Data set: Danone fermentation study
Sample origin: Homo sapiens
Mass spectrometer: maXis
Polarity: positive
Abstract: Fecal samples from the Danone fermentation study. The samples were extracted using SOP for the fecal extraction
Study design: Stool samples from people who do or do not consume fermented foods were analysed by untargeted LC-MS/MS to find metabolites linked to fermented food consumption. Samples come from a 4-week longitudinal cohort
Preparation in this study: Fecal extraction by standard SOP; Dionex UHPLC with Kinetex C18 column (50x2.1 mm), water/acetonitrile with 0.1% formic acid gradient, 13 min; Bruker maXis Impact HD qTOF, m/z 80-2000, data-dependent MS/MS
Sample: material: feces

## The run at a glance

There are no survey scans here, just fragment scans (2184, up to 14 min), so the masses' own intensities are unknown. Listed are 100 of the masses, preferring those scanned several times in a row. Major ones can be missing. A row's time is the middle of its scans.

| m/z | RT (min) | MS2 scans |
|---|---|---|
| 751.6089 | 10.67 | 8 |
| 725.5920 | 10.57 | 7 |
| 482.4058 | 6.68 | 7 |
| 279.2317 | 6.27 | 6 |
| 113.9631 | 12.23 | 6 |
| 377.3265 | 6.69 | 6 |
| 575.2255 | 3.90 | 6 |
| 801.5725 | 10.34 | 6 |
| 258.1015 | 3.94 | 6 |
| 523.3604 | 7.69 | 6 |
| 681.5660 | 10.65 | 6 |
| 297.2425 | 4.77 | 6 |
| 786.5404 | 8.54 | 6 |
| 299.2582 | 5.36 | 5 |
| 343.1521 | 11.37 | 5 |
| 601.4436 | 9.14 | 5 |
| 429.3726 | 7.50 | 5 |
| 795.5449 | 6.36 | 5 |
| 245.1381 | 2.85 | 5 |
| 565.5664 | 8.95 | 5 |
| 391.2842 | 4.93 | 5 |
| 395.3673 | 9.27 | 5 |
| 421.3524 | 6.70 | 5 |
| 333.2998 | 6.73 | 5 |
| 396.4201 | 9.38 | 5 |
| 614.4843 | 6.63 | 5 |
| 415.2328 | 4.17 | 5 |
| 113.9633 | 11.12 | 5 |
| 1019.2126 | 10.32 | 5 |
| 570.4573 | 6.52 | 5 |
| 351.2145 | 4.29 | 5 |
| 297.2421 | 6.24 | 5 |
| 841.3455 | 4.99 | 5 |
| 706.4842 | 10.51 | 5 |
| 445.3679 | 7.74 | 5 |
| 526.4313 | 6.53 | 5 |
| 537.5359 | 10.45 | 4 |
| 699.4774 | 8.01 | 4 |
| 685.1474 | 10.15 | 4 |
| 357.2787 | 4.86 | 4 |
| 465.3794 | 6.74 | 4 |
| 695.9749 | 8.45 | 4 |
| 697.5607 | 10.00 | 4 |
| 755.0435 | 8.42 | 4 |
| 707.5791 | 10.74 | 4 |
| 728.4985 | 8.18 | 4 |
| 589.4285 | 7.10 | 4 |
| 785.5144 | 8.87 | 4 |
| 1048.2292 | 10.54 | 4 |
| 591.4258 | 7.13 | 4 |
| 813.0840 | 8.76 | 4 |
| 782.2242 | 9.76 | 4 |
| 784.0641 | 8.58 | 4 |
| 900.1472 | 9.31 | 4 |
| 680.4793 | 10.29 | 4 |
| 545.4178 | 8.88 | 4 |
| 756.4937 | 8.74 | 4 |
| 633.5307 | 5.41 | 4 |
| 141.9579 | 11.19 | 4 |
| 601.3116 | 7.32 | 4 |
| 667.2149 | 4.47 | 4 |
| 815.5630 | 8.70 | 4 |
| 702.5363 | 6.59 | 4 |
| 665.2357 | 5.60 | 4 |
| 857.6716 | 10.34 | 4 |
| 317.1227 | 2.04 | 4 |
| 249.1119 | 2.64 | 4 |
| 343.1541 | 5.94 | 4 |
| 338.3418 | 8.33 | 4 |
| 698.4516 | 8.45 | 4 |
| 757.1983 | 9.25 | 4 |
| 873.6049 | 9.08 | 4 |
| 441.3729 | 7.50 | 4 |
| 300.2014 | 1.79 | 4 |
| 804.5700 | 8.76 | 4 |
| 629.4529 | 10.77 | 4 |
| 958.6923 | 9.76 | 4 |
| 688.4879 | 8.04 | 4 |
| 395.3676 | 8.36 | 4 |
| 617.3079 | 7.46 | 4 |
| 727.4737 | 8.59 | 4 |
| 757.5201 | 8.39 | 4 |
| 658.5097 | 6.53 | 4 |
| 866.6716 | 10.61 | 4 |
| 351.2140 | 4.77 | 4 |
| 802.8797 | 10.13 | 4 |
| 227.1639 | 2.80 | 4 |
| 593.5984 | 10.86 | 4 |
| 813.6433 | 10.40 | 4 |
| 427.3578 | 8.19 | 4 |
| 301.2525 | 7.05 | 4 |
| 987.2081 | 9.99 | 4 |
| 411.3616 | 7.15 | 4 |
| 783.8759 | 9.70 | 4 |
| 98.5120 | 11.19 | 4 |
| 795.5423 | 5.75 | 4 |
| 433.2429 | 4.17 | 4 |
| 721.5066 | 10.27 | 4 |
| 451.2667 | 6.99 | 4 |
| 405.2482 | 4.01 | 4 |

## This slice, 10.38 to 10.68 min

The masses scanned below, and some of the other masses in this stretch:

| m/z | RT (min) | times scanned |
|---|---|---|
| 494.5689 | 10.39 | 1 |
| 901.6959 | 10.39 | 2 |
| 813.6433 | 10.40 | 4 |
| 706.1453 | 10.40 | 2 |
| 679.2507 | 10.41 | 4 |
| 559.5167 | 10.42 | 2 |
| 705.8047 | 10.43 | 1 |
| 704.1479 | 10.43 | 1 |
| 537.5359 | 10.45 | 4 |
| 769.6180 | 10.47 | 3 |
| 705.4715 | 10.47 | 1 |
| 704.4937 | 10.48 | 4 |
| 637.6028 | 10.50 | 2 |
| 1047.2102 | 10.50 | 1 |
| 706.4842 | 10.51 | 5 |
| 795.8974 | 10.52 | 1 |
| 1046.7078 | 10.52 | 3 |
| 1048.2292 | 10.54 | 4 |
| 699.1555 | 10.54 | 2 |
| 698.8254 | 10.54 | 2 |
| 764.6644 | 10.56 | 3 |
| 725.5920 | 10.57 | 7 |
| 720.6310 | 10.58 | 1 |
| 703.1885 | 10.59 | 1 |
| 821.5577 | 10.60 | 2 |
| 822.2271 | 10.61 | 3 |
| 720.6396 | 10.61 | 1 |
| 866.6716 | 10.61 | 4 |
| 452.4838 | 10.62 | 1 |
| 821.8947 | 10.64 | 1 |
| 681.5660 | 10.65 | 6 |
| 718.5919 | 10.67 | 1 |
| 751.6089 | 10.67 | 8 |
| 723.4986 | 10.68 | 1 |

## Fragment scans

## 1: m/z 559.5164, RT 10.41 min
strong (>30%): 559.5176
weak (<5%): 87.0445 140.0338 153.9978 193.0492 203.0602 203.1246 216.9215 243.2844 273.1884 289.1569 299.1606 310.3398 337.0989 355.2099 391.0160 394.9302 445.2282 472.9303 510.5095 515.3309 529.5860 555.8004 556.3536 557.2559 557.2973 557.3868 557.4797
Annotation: Ion formula C34H68N2NaO2+; adduct and structure open. Another ion of the same compound would help confirm this.

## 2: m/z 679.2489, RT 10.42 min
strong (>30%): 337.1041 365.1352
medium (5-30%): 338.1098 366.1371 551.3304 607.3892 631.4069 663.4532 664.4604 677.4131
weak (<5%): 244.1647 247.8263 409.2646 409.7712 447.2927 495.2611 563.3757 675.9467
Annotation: Tentative composition C35H35N8O5S+. This scan alone may not settle the call.
Chance of each structure for C35H34N8O5S [M+H]+:
- [C-]#[N+]C(=Cc1cc2c(s1)-c1ccc(N(C)CCOC(=O)NCc3ccc(COc4nc(N)nc5nc[nH]c45)cc3)cc1C2(C)C)C(=O)OC: 0.13
- COC(=O)C(C#N)=Cc1cc2c(s1)-c1ccc(N(C)CCOC(=O)NCc3ccc(COc4nc(N)nc5nc[nH]c45)cc3)cc1C2(C)C: 0.08
- other: 0.79

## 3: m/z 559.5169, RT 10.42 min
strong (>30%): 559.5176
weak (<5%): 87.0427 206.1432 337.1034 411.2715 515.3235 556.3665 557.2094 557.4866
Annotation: Ion formula C34H68N2NaO2+; adduct and structure open. Another ion of the same compound would help confirm this.

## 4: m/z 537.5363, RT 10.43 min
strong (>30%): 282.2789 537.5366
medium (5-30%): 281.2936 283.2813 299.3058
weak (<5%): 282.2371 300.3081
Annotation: [M+H]+ of C34H68N2O2; a weak lead is N-[2-(hexadecanoylamino)ethyl]hexadecanamide, CCCCCCCCCCCCCCCC(=O)NCCNC(=O)CCCCCCCCCCCCCCC or something close to it. This scan alone may not settle the call.
Fragment ions:
- 281.2936: C18H37N2+
- 282.2789: C18H36NO+
- 299.3058: C18H39N2O+
- 537.5366: C34H69N2O2+ (precursor)

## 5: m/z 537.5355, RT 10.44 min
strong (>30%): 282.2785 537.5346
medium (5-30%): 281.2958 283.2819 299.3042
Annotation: [M+H]+ of C34H68N2O2; a weak lead is N-[2-(hexadecanoylamino)ethyl]hexadecanamide, CCCCCCCCCCCCCCCC(=O)NCCNC(=O)CCCCCCCCCCCCCCC or something close to it.
Fragment ions:
- 281.2958: C18H37N2+
- 282.2785: C18H36NO+
- 299.3042: C18H39N2O+
- 537.5346: C34H69N2O2+ (precursor)

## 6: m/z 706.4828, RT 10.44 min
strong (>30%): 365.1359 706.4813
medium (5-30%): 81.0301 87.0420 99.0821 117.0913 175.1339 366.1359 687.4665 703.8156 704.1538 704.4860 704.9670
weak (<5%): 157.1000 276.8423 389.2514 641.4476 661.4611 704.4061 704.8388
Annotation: Fragments with one fitting formula: 157.1000 C12H13+, 117.0913 C6H13O2+.

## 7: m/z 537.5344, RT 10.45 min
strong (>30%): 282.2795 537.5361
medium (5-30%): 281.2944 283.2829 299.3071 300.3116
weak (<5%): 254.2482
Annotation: [M+H]+ of C34H68N2O2; a weak lead is N-[2-(hexadecanoylamino)ethyl]hexadecanamide, CCCCCCCCCCCCCCCC(=O)NCCNC(=O)CCCCCCCCCCCCCCC or something close to it.
Fragment ions:
- 281.2944: C18H37N2+
- 282.2795: C18H36NO+
- 537.5361: C34H69N2O2+ (precursor)

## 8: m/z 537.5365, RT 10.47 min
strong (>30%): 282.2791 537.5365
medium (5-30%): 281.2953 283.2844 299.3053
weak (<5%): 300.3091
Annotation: [M+H]+ of C34H68N2O2; a weak lead is N-[2-(hexadecanoylamino)ethyl]hexadecanamide, CCCCCCCCCCCCCCCC(=O)NCCNC(=O)CCCCCCCCCCCCCCC or something close to it.
Fragment ions:
- 281.2953: C18H37N2+
- 282.2791: C18H36NO+
- 299.3053: C18H39N2O+
- 537.5365: C34H69N2O2+ (precursor)

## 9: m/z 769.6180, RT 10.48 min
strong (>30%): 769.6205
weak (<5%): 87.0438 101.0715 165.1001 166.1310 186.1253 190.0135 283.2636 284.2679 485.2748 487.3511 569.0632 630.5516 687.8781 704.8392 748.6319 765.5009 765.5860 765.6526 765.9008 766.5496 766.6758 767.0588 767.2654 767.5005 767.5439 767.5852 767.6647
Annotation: Fragments with one fitting formula: 101.0715 C4H9N2O+, 87.0438 C4H7O2+.

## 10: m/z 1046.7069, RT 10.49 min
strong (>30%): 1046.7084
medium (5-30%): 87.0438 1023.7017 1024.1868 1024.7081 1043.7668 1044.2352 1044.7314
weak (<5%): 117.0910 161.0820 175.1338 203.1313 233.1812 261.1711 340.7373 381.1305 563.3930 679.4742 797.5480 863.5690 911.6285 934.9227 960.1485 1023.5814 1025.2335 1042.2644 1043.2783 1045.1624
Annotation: Fragments with one fitting formula: 117.0910 C6H13O2+, 87.0438 C4H7O2+.

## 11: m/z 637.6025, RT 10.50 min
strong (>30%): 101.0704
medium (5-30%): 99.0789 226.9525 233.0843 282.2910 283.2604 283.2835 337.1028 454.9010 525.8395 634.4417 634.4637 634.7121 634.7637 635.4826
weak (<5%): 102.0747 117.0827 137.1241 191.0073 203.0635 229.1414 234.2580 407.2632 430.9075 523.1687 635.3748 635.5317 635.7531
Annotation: Likely inorganic or metal-containing ion. This scan alone may not settle the call.

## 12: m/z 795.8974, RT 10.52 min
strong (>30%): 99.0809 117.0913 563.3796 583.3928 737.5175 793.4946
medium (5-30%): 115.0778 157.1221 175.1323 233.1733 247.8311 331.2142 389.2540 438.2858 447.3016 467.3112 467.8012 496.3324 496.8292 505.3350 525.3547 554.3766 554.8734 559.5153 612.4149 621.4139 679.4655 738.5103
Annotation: Fragments with one fitting formula: 157.1221 C9H17O2+, 117.0913 C6H13O2+, 99.0809 C6H11O+.

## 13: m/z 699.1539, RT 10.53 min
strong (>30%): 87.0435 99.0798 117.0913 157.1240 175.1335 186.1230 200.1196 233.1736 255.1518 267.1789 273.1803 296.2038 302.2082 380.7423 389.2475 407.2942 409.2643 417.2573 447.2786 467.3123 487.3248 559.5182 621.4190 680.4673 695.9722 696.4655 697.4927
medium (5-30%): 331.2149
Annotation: Fragments with one fitting formula: 117.0913 C6H13O2+, 87.0435 C4H7O2+.

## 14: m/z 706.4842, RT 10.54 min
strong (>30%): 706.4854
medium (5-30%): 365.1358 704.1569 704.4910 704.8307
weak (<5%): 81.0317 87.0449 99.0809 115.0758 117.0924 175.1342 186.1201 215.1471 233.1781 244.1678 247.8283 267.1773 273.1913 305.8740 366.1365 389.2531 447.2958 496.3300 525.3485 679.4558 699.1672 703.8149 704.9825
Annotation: Fragments with one fitting formula: 115.0758 C6H11O2+, 99.0809 C6H11O+.

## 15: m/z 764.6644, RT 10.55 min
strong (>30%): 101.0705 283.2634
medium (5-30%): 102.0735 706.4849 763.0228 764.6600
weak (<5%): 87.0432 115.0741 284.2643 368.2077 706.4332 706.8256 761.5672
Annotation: Tentative composition C43H90NO9+. Much of the strong signal is not assigned to this ion.

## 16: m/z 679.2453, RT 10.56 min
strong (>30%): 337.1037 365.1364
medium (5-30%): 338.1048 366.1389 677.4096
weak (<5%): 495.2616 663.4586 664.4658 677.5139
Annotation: Tentative composition C35H35N8O5S+. This scan alone may not settle the call.
Chance of each structure for C35H34N8O5S [M+H]+:
- [C-]#[N+]C(=Cc1cc2c(s1)-c1ccc(N(C)CCOC(=O)NCc3ccc(COc4nc(N)nc5nc[nH]c45)cc3)cc1C2(C)C)C(=O)OC: 0.13
- COC(=O)C(C#N)=Cc1cc2c(s1)-c1ccc(N(C)CCOC(=O)NCc3ccc(COc4nc(N)nc5nc[nH]c45)cc3)cc1C2(C)C: 0.06
- other: 0.81

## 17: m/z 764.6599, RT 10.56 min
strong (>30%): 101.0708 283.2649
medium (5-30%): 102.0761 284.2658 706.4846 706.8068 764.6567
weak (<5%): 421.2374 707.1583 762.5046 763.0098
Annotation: Tentative composition C43H90NO9+. Much of the strong signal is not assigned to this ion.

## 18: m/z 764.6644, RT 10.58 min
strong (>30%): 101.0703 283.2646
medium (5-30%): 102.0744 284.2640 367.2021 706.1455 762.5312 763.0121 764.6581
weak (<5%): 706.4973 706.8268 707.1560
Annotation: Tentative composition C43H90NO9+. Much of the strong signal is not assigned to this ion.

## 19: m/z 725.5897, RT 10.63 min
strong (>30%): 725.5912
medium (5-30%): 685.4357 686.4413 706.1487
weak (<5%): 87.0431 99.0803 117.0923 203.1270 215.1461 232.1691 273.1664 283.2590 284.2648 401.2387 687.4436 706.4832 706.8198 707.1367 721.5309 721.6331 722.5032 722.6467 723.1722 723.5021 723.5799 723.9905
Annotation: Fragments with one fitting formula: 99.0803 C6H11O+, 87.0431 C4H7O2+.

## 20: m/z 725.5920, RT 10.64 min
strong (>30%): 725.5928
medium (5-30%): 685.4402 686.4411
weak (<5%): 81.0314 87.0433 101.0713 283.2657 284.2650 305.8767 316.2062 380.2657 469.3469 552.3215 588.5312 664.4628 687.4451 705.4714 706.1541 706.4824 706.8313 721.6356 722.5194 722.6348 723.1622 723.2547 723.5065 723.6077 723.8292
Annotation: Fragments with one fitting formula: 101.0713 C4H9N2O+, 87.0433 C4H7O2+.

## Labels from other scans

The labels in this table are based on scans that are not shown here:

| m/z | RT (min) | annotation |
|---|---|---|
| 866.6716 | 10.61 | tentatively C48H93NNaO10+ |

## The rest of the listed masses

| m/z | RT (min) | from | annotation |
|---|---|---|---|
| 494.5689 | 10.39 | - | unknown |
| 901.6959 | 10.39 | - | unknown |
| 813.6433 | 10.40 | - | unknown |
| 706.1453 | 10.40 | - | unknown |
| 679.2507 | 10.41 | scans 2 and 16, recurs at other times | tentatively C35H35N8O5S+ (perhaps background, or a peak's tail) |
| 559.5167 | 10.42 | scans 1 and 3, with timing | probably [M+Na]+ of the molecule that gives 537.5359 (tentatively N-[2-(hexadecanoylamino)ethyl]hexadecanamide or an isomer), usually a lab contaminant |
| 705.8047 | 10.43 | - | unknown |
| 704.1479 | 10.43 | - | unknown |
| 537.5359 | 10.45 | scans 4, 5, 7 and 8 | tentatively N-[2-(hexadecanoylamino)ethyl]hexadecanamide or an isomer, C34H68N2O2 [M+H]+, usually a lab contaminant |
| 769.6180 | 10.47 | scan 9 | unknown |
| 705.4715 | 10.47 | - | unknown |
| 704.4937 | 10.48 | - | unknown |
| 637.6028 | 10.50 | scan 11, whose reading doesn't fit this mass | unknown |
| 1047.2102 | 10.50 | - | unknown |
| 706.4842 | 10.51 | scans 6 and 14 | unknown |
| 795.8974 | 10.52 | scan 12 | unknown |
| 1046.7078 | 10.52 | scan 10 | unknown |
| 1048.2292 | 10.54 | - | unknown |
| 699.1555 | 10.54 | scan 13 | unknown |
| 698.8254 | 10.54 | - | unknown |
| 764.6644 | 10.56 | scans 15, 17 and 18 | tentatively C43H90NO9+ (the spectrum may be mixed) |
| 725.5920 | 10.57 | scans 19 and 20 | unknown |
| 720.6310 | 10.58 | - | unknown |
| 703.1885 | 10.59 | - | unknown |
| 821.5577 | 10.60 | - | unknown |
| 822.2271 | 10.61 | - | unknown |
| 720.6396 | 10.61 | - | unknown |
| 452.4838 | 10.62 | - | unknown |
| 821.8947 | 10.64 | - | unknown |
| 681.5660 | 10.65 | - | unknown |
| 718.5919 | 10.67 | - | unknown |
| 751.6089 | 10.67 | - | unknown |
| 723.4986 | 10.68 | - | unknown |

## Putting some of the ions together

- At 10.45 min, 2 masses probably come from one molecule, tentatively N-[2-(hexadecanoylamino)ethyl]hexadecanamide or an isomer (C34H68N2O2), usually a lab contaminant: 537.5359 [M+H]+ and 559.5167 [M+Na]+.